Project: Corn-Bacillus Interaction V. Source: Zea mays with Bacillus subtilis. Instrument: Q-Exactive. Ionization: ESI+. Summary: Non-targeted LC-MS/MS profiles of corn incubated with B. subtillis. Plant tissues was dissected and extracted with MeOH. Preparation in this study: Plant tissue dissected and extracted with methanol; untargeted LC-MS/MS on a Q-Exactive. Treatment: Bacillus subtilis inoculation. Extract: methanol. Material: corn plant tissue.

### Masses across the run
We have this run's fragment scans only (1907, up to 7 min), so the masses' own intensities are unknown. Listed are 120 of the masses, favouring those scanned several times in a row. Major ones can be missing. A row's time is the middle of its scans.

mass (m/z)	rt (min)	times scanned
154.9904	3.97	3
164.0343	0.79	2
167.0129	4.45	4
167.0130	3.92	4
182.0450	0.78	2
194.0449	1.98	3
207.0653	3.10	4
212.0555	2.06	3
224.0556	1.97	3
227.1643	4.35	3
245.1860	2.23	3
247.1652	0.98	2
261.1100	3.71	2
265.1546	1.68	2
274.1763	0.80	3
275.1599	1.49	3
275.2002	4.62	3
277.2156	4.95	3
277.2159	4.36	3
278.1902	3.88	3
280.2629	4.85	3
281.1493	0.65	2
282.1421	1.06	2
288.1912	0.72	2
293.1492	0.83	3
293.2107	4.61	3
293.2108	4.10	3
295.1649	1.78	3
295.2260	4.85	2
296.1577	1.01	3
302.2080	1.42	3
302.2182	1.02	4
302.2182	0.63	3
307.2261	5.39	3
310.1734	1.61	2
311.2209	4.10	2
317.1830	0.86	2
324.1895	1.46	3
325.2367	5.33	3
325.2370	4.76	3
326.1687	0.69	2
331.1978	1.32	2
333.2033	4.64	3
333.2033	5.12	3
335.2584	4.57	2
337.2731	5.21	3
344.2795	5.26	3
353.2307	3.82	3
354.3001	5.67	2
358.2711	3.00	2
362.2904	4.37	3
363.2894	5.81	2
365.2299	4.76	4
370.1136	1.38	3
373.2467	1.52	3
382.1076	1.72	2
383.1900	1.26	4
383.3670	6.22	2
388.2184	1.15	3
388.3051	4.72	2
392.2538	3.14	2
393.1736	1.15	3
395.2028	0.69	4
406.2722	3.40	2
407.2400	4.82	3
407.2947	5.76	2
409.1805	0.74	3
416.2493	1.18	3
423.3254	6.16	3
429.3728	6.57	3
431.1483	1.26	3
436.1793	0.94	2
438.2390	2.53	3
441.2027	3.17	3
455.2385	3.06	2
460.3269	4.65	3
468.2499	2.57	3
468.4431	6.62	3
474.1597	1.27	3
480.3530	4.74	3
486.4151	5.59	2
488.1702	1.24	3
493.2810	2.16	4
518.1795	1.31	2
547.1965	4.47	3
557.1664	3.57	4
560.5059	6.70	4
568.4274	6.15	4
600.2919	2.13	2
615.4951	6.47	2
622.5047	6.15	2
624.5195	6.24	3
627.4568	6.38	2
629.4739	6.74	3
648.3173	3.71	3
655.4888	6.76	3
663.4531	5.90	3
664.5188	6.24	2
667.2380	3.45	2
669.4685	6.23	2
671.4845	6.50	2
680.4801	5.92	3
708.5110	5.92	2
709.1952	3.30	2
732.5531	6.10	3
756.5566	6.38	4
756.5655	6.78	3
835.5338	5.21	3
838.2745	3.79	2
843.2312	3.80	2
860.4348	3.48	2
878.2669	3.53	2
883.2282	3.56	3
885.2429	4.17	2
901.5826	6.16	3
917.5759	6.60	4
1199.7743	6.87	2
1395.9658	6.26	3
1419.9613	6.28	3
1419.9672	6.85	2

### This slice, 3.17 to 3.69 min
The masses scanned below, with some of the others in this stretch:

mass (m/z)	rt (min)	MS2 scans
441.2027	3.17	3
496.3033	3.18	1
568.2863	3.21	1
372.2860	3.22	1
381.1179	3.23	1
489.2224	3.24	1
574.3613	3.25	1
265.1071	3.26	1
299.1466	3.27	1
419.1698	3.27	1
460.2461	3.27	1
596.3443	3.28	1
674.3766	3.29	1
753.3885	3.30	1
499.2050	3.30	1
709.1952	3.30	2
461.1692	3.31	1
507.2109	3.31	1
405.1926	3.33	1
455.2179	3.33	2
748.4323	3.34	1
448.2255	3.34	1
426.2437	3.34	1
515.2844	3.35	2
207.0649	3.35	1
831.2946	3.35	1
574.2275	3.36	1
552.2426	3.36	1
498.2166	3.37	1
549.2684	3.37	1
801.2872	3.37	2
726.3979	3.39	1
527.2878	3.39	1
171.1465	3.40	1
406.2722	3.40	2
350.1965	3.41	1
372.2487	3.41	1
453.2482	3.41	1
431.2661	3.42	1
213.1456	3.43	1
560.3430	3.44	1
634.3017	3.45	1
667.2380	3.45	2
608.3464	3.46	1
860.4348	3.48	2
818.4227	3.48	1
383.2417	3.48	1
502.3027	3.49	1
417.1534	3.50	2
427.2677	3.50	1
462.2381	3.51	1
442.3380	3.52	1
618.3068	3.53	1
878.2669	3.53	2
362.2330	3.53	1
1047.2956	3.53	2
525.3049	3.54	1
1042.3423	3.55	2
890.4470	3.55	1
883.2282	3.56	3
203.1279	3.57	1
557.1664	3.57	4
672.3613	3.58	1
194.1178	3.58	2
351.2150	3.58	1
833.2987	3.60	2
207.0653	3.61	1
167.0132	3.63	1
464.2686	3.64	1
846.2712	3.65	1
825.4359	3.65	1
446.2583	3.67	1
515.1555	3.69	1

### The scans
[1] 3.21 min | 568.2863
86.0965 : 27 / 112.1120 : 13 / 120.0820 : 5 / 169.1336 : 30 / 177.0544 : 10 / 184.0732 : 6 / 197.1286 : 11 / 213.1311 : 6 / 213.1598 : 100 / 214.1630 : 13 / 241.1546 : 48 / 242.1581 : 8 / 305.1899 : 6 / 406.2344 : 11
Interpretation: Tentative composition C27H42N3O10+. Confidence 0.59.
Fragment ions:
- 406.2344 C21H32N3O5+ (C6H10O5 lost)
- 305.1899 C22H25O+
- 241.1546 C12H21N2O3+
- 213.1598 C11H21N2O2+
- 197.1286 C10H17N2O2+
- 177.0544 C10H9O3+
- 169.1336 C9H17N2O+
- 112.1120 C7H14N+
- 86.0965 C5H12N+

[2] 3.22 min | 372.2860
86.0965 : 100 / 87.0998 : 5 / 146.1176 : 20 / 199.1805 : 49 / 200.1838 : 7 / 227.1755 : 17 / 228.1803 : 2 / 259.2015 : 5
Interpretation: Ion C19H38N3O4+, likely [M+H]+ of C19H37N3O4; structure open. Confidence 0.99.
Fragment ions:
- 259.2015 C13H27N2O3+ (C6H11NO lost)
- 227.1755 C12H23N2O2+ (C7H15NO2 lost)
- 199.1805 C11H23N2O+ (C8H15NO3 lost)
- 146.1176 C7H16NO2+
- 86.0965 C5H12N+

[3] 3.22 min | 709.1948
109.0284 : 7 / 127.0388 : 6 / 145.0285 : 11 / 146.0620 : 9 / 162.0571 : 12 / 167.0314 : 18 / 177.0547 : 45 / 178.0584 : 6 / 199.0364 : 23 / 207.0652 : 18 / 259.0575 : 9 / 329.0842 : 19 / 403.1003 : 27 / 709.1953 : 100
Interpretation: Tentatively COc1cc(C=CC(=O)OC2C(O)C(CO)OC2(COC(C)=O)OC2OC(COC(C)=O)C(O)C(OC(C)=O)C2OC(C)=O)ccc1O or a related isomer (C30H38O18, [M+Na]+). Confidence 0.51. Class: Carboxylic acids and derivatives.
Fragment ions:
- 709.1953 precursor
- 329.0842 C12H18NaO9+
- 259.0575 C12H12NaO5+
- 207.0652 C11H11O4+
- 199.0364 C10H8NaO3+
- 177.0547 C10H9O3+
- 167.0314 C6H8NaO4+
- 145.0285 C9H5O2+
- 127.0388 C6H7O3+
- 109.0284 C6H5O2+

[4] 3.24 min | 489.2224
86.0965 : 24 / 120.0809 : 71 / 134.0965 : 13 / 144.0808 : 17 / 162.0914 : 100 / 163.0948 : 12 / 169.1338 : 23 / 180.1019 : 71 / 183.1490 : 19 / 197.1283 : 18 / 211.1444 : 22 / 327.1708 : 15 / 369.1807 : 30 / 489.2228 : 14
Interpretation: Precursor loses C6H10O5 to 327.1708. By mass alone: 169.1338 C9H17N2O+, 144.0808 C10H10N+, 134.0965 C9H12N+, 120.0809 C8H10N+, 86.0965 C5H12N+. Often a marker: 120.0809 (phenylalanine immonium), 86.0965 (leucine or isoleucine immonium); isomers are possible.

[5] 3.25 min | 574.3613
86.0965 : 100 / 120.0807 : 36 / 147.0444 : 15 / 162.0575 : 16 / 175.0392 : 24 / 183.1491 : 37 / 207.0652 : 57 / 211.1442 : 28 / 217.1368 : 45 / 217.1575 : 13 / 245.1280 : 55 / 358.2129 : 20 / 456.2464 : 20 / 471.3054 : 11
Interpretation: By mass alone: 120.0807 C8H10N+, 86.0965 C5H12N+. Often a marker: 120.0807 (phenylalanine immonium), 86.0965 (leucine or isoleucine immonium); isomers are possible.

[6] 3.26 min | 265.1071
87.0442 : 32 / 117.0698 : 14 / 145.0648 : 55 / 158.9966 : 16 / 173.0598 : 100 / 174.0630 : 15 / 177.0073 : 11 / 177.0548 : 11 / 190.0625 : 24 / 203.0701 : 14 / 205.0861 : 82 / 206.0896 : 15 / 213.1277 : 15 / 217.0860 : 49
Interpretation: Composition C14H17O5+; not identified further. Confidence 1.00.
Possible structures for C14H16O5 [M+H]+ (probability):
- COC(=O)C=CC=Cc1cc(OC)c(O)c(OC)c1: 0.12
- not listed: 0.88
Fragment ions:
- 217.0860 C13H13O3+ (CH4O2 lost)
- 205.0861 C12H13O3+ (C2H4O2 lost)
- 203.0701 C12H11O3+ (C2H6O2 lost)
- 190.0625 C11H10O3+•
- 177.0548 C10H9O3+ (C4H8O2 lost)
- 173.0598 C11H9O2+ (C3H8O3 lost)
- 145.0648 C10H9O+ (C4H8O4 lost)
- 117.0698 C9H9+ (C5H8O5 lost)
- 87.0442 C4H7O2+ (C10H10O3 lost)

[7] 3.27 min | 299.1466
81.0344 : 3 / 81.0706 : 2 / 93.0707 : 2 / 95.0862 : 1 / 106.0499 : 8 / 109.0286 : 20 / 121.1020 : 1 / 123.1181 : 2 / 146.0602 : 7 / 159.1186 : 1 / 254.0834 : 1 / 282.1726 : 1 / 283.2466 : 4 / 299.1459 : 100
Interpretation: By mass alone: 121.1020 C9H13+, 106.0499 C3H8NO3+, 95.0862 C7H11+, 93.0707 C7H9+, 81.0706 C6H9+, 81.0344 C5H5O+.

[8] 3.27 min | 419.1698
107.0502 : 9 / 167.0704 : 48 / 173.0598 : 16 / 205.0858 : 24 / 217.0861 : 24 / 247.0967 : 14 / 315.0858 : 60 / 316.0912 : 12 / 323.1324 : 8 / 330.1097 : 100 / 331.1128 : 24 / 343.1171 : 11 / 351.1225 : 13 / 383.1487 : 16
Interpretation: [M+H]+ of C22H26O8; probably syringaresinol, COc1cc(C2OCC3C(c4cc(OC)c(O)c(OC)c4)OCC23)cc(OC)c1O or a near isomer. Confidence 0.80.
Possible structures for C22H26O8 [M+H]+ (probability):
- syringaresinol, COc1cc(C2OCC3C(c4cc(OC)c(O)c(OC)c4)OCC23)cc(OC)c1O: 0.42
- not listed: 0.58
Fragment ions:
- 383.1487 C22H23O6+ (2 H2O lost)
- 351.1225 C21H19O5+
- 343.1171 C19H19O6+ (C3H8O2 lost)
- 330.1097 C18H18O6+•
- 315.0858 C17H15O6+ (C5H12O2 lost)
- 247.0967 C14H15O4+ (C8H12O4 lost)
- 217.0861 C13H13O3+
- 205.0858 C12H13O3+
- 173.0598 C11H9O2+
- 167.0704 C9H11O3+

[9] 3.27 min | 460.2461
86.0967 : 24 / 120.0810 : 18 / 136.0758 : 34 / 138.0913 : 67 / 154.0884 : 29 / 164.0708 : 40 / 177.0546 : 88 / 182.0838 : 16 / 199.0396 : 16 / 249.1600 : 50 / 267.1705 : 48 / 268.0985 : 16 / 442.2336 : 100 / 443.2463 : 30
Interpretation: By mass alone: 120.0810 C8H10N+, 86.0967 C5H12N+. Often a marker: 120.0810 (phenylalanine immonium), 86.0967 (leucine or isoleucine immonium); isomers are possible. Ranked ion formulas (unconfirmed): C24H34N3O6+ 0.09.

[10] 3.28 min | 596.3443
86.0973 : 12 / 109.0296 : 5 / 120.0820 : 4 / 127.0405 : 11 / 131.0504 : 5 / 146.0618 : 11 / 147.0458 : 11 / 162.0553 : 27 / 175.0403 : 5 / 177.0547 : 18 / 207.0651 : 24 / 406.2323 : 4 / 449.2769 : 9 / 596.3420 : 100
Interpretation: By mass alone: 86.0973 C5H12N+. Often a marker: 86.0973 (leucine or isoleucine immonium); isomers are possible.

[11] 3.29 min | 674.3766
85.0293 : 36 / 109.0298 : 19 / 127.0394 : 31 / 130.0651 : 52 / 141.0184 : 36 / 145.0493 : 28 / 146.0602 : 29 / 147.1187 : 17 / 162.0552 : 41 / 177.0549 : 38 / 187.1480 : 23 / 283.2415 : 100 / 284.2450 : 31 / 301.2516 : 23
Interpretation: Tentative composition C33H56NO13+. Confidence 0.79. Class: Steroids and steroid derivatives.
Fragment ions:
- 301.2516 C21H33O+
- 283.2415 C21H31+
- 187.1480 C14H19+
- 177.0549 C10H9O3+
- 162.0552 C9H8NO2+
- 145.0493 C6H9O4+
- 141.0184 C6H5O4+
- 127.0394 C6H7O3+
- 85.0293 C4H5O2+

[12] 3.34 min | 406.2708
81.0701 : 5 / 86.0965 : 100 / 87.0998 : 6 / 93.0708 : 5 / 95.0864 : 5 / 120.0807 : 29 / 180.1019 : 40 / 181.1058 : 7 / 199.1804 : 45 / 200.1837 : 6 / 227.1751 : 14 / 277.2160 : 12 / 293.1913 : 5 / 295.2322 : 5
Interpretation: Ion C22H36N3O4+, likely [M+H]+ of C22H35N3O4; structure open. Confidence 0.95. Class: Polypeptides.
Possible structures for C22H35N3O4 [M+H]+ (probability):
- COC(=O)C(Cc1ccccc1)NC(=O)C(CC(C)C)NC(=O)C(N)CC(C)C (in silico): 0.19
- not listed: 0.81
Fragment ions:
- 293.1913 C21H25O+
- 277.2160 C18H29O2+ (C4H7N3O2 lost)
- 227.1751 C12H23N2O2+ (C10H13NO2 lost)
- 199.1804 C11H23N2O+
- 180.1019 C10H14NO2+
- 120.0807 C8H10N+
- 95.0864 C7H11+
- 93.0708 C7H9+
- 86.0965 C5H12N+
- 81.0701 C6H9+

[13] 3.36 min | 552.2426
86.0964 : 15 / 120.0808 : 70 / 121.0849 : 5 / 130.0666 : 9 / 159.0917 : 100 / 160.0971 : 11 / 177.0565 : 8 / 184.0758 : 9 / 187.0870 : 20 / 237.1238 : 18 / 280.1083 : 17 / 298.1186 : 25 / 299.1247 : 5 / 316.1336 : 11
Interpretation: Ion C28H34N5O7+, likely [M+H]+ of C28H33N5O7; structure open. Confidence 0.97. Class: Polypeptides.
Fragment ions:
- 316.1336 C21H18NO2+
- 298.1186 C16H16N3O3+
- 280.1083 C16H14N3O2+
- 237.1238 C12H17N2O3+
- 187.0870 C11H11N2O+
- 184.0758 C12H10NO+
- 159.0917 C10H11N2+
- 120.0808 C8H10N+
- 86.0964 C5H12N+

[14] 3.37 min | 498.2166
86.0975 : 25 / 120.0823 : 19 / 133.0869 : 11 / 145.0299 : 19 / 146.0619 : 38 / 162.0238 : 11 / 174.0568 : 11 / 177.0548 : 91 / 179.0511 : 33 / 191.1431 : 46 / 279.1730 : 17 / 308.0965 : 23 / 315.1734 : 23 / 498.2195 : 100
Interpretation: By mass alone: 133.0869 C6H13O3+.

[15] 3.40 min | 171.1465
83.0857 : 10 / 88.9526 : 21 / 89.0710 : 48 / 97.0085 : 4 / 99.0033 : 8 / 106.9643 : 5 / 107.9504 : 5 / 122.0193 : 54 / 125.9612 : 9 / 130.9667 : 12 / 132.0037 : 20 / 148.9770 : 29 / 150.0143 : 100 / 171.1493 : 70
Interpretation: Not annotated.

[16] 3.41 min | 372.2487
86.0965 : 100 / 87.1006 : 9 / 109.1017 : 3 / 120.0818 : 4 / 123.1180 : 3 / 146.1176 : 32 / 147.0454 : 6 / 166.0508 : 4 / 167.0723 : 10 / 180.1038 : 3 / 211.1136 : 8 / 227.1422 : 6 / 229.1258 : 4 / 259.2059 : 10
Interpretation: Ion C18H34N3O5+, likely [M+H]+ of C18H33N3O5; structure open. Confidence 0.95. Class: Polypeptides.
Fragment ions:
- 259.2059 C16H25N3+•
- 227.1422 C16H19O+
- 146.1176 C7H16NO2+
- 120.0818 C8H10N+
- 86.0965 C5H12N+

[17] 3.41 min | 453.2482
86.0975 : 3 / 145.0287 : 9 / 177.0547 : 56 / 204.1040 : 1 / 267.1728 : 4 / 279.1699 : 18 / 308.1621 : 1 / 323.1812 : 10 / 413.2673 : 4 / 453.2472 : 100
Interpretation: Ion C23H34N4NaO4+, likely [M+Na]+ of C23H34N4O4; structure open. Another ion of the same compound would help confirm this. Confidence 0.92.
Fragment ions:
- 453.2472 precursor
- 279.1699 C15H23N2O3+ (C8H11N2NaO lost)
- 177.0547 C10H9O3+
- 145.0287 C9H5O2+
- 86.0975 C5H12N+

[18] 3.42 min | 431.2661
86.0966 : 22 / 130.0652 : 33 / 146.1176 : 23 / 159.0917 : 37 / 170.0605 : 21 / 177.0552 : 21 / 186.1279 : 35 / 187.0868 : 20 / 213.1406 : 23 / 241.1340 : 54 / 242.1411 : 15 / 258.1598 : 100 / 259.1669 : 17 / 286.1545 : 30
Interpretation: Appears at about the same time as scan 17, and together they fit one molecule, C23H34N4O4, as [M+Na]+ there and [M+H]+ here. That would make the ion C23H35N4O4+.
Possible structures for C23H34N4O4 [M+H]+ (probability):
- COC(=O)C(CC(C)C)NC(=O)C(NC(=O)C(N)Cc1c[nH]c2ccccc12)C(C)C (in silico): 0.12
- CCC(C)C(NC(=O)C(NC(=O)C(N)Cc1c[nH]c2ccccc12)C(C)C)C(=O)OC (in silico): 0.05
- not listed: 0.83
Fragment ions:
- 286.1545 C16H20N3O2+ (C7H15NO2 lost)
- 259.1669 C12H23N2O4+ (C11H12N2 lost)
- 258.1598 C15H20N3O+ (C8H15NO3 lost)
- 242.1411 C15H18N2O+•
- 241.1340 C15H17N2O+ (C8H18N2O3 lost)
- 187.0868 C11H11N2O+
- 186.1279 C13H16N+
- 177.0552 C10H9O3+
- 170.0605 C11H8NO+
- 159.0917 C10H11N2+
- 146.1176 C7H16NO2+
- 130.0652 C9H8N+
- 86.0966 C5H12N+

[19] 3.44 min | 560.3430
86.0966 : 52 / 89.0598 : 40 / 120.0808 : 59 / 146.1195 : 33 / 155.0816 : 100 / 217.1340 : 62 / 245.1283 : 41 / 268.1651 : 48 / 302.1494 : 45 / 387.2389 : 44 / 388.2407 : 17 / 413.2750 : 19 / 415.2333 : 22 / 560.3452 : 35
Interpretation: Tentative composition C29H46N5O6+. Confidence 0.71.
Fragment ions:
- 560.3452 precursor
- 415.2333 C22H31N4O4+ (C7H15NO2 lost)
- 413.2750 C20H37N4O5+ (C9H9NO lost)
- 387.2389 C21H31N4O3+ (C8H15NO3 lost)
- 302.1494 C16H20N3O3+
- 268.1651 C13H22N3O3+
- 245.1283 C14H17N2O2+
- 217.1340 C13H17N2O+
- 155.0816 C7H11N2O2+
- 120.0808 C8H10N+
- 86.0966 C5H12N+

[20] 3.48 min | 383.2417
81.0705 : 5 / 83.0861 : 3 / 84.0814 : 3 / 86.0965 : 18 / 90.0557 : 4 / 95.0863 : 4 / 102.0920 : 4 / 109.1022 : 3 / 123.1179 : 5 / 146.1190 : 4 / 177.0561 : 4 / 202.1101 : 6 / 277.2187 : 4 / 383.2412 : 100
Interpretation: By mass alone: 109.1022 C8H13+, 102.0920 C5H12NO+, 95.0863 C7H11+, 90.0557 C3H8NO2+, 86.0965 C5H12N+, 84.0814 C5H10N+, 83.0861 C6H11+, 81.0705 C6H9+. Often a marker: 86.0965 (leucine or isoleucine immonium), 84.0814 (lysine or pipecolate immonium); isomers are possible.

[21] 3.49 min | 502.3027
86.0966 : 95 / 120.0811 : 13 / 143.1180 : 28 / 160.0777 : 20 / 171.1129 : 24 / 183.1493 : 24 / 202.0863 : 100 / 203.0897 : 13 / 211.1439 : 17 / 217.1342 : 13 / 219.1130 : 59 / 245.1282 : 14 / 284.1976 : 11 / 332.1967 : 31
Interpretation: Ion C26H40N5O5+, likely [M+H]+ of C26H39N5O5; structure open. Confidence 0.96. Class: Polypeptides.
Fragment ions:
- 332.1967 C18H26N3O3+ (C8H14N2O2 lost)
- 284.1976 C14H26N3O3+
- 245.1282 C14H17N2O2+
- 219.1130 C12H15N2O2+
- 217.1342 C13H17N2O+
- 211.1439 C11H19N2O2+
- 202.0863 C12H12NO2+
- 183.1493 C10H19N2O+
- 171.1129 C8H15N2O2+
- 143.1180 C7H15N2O+
- 120.0811 C8H10N+
- 86.0966 C5H12N+

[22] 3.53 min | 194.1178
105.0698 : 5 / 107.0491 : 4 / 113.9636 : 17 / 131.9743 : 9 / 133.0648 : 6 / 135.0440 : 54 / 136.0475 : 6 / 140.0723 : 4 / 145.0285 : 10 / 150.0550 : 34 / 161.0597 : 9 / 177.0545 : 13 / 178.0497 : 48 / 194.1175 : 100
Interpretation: Ion C11H16NO2+, likely [M+H]+ of C11H15NO2; structure open.

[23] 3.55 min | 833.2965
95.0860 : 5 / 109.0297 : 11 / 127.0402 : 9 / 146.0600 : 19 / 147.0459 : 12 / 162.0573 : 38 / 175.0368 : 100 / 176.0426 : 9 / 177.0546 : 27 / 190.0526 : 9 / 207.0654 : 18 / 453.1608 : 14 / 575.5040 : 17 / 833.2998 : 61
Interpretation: Ion C42H50NaO16+, likely [M+Na]+ of C42H50O16; structure open. This scan alone may not settle the call. Confidence 0.79.
Possible structures for C42H50O16 [M+Na]+ (probability):
- COc1cc(C(O)C(CO)Oc2c(OC)cc(C3OCC4C(c5cc(OC)c(OC(CO)C(O)c6ccc(O)c(OC)c6)c(OC)c5)OCC34)cc2OC)ccc1O: 0.16
- COc1cc(C(O)C(CO)Oc2ccc(C(O)C(CO)Oc3c(OC)cc(C4OCC5C(c6cc(OC)c(O)c(OC)c6)OCC45)cc3OC)cc2OC)ccc1O: 0.04
- COc1cc(C(O)C(CO)Oc2c(OC)cc(C(O)C(CO)Oc3c(OC)cc(C4Oc5c(OC)cc(C=CCO)cc5C4CO)cc3OC)cc2OC)ccc1O: 0.03
- COc1cc(C(O)C(CO)Oc2c(OC)cc(C3OCC4C(c5cc(OC)c(OC(CO)C(O)c6cccc(O)c6OC)c(OC)c5)OCC34)cc2OC)ccc1O: 0.03
- not listed: 0.74
Fragment ions:
- 833.2998 precursor
- 207.0654 C11H11O4+
- 177.0546 C10H9O3+
- 175.0368 C8H8NaO3+
- 95.0860 C7H11+

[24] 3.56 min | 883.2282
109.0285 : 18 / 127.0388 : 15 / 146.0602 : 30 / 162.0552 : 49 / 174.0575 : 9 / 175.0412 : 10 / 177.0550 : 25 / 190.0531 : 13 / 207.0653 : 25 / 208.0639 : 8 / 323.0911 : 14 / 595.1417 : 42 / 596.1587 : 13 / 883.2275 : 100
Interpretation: No annotation.

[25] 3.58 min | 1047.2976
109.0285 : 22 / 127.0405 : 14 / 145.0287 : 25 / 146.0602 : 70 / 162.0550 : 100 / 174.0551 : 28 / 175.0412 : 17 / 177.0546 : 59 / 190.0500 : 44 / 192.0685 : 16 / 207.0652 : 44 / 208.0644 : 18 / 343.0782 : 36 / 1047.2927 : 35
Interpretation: Tentative composition C46H56NaO26+. Another ion of the same compound would help confirm this. Much of the strong signal is not assigned to this ion.

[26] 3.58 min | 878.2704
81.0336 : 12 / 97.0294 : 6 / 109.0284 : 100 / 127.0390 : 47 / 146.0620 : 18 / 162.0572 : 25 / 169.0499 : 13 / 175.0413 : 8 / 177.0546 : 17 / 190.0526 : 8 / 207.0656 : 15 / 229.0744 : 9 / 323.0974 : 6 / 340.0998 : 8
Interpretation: Tentative composition C40H48NO21+. Another ion of the same compound would help confirm this. Confidence 0.76.
Fragment ions:
- 323.0974 C12H19O10+
- 207.0656 C11H11O4+
- 177.0546 C10H9O3+
- 169.0499 C8H9O4+
- 127.0390 C6H7O3+
- 109.0284 C6H5O2+
- 97.0294 C5H5O2+
- 81.0336 C5H5O+

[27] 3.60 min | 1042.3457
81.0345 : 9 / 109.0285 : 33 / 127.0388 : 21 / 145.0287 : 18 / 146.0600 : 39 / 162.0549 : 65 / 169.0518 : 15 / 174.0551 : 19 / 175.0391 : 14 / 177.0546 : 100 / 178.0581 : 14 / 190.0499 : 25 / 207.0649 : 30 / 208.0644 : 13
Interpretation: Tentative composition C46H60NO26+. Confidence 0.61.
Fragment ions:
- 207.0649 C11H11O4+
- 190.0499 C10H8NO3+
- 177.0546 C10H9O3+
- 175.0391 C10H7O3+
- 174.0551 C10H8NO2+
- 169.0518 C11H7NO+•
- 162.0549 C9H8NO2+
- 145.0287 C9H5O2+
- 127.0388 C6H7O3+
- 109.0285 C6H5O2+
- 81.0345 C5H5O+

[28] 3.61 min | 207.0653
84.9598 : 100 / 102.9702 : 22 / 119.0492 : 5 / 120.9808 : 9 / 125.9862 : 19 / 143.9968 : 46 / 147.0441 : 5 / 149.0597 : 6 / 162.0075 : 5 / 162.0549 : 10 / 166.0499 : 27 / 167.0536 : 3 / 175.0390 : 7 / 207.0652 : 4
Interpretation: Likely calcium adduct ion: CaC5H15N2O4+. Confidence 0.87.

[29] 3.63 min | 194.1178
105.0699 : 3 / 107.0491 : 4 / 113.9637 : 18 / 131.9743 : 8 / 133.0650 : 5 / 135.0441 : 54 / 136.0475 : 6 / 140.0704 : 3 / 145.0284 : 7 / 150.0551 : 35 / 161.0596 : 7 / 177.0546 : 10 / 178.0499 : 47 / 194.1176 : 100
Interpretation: Ion C11H16NO2+, likely [M+H]+ of C11H15NO2; structure open.

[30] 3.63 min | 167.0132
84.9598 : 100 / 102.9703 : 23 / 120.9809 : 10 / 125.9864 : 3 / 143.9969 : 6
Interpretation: Likely inorganic or metal-containing ion. Confidence 0.80.

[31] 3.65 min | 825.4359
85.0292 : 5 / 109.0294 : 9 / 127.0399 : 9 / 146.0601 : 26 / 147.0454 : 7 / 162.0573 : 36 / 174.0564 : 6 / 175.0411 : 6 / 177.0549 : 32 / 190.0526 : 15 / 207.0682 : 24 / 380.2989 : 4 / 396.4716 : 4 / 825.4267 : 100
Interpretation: By mass alone: 127.0399 C6H7O3+, 109.0294 C6H5O2+, 85.0292 C4H5O2+.

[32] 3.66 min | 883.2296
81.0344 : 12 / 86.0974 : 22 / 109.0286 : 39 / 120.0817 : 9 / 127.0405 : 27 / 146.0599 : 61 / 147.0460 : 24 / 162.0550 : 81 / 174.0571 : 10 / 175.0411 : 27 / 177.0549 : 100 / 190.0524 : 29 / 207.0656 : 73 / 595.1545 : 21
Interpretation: By mass alone: 120.0817 C8H10N+, 86.0974 C5H12N+, 81.0344 C5H5O+. Often a marker: 86.0974 (leucine or isoleucine immonium); isomers are possible.

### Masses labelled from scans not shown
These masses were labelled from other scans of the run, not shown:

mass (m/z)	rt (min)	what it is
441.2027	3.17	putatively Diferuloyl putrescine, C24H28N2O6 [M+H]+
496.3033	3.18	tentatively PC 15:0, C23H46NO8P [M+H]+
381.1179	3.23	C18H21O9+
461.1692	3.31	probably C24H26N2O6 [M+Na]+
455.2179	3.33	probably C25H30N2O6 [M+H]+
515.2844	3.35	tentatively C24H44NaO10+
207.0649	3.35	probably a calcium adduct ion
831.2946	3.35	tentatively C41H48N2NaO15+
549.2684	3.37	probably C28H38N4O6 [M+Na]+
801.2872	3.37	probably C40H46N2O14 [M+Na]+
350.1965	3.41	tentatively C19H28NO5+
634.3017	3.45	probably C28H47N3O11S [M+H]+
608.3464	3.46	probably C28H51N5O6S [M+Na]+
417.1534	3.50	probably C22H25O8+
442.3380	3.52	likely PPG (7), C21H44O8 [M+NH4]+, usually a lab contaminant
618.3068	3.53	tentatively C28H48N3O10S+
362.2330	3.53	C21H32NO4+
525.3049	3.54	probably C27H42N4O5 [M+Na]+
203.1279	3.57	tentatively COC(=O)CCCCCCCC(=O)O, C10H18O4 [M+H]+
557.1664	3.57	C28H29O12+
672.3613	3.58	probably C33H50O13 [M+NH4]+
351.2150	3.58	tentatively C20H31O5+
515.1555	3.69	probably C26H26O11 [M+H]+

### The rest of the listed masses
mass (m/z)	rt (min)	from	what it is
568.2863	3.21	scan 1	tentatively C27H42N3O10+
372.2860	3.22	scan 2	probably C19H37N3O4 [M+H]+
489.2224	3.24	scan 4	unknown
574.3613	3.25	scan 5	unknown
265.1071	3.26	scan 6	C14H17O5+
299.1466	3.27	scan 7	unknown
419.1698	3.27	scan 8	likely syringaresinol or an isomer, C22H26O8 [M+H]+
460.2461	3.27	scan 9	unknown
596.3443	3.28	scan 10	unknown
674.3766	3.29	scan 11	tentatively C33H56NO13+
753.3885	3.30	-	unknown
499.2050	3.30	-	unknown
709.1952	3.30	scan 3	tentatively COc1cc(C=CC(=O)OC2C(O)C(CO)OC2(COC(C)=O)OC2OC(COC(C)=O)C(O)C(OC(C)=O)C2OC(C)=O)ccc1O or an isomer, C30H38O18 [M+Na]+
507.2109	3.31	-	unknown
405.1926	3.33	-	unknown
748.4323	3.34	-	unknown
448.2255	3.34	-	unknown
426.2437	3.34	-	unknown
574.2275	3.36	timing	probably [M+Na]+ of the molecule that gives 552.2426 (C28H33N5O7)
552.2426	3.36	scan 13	probably C28H33N5O7 [M+H]+
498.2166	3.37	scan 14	unknown
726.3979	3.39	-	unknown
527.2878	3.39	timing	probably [M+H]+ of the molecule that gives 549.2684 (C28H38N4O6)
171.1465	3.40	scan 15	unknown
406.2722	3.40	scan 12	probably C22H35N3O4 [M+H]+
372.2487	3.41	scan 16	probably C18H33N3O5 [M+H]+
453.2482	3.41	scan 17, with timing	probably [M+Na]+ of the molecule that gives 431.2661 (C23H34N4O4)
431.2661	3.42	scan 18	probably C23H34N4O4 [M+H]+
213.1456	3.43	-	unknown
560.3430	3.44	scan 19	tentatively C29H46N5O6+
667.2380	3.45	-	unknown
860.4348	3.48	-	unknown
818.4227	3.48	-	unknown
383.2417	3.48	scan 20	unknown
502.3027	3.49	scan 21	probably C26H39N5O5 [M+H]+
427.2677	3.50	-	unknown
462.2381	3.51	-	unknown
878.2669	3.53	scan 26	tentatively C40H48NO21+
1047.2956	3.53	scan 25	tentatively C46H56NaO26+ (the spectrum may be mixed)
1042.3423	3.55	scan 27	tentatively C46H60NO26+
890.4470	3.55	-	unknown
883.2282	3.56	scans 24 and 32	unknown
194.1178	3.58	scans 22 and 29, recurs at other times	probably C11H15NO2 [M+H]+ (perhaps background, or a peak's tail)
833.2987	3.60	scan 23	probably C42H50O16 [M+Na]+
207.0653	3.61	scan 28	probably a calcium adduct ion
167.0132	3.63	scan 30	probably an inorganic or metal-containing ion
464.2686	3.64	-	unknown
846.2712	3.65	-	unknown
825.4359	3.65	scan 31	unknown
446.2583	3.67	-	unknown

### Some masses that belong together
- At 3.36 min, 2 masses probably come from one molecule, C28H33N5O7: 552.2426 [M+H]+ and 574.2275 [M+Na]+.
- At 3.37 min, 2 masses probably come from one molecule, C28H38N4O6: 549.2684 [M+Na]+ and 527.2878 [M+H]+.
- At 3.42 min, 2 masses probably come from one molecule, C23H34N4O4: 431.2661 [M+H]+ and 453.2482 [M+Na]+.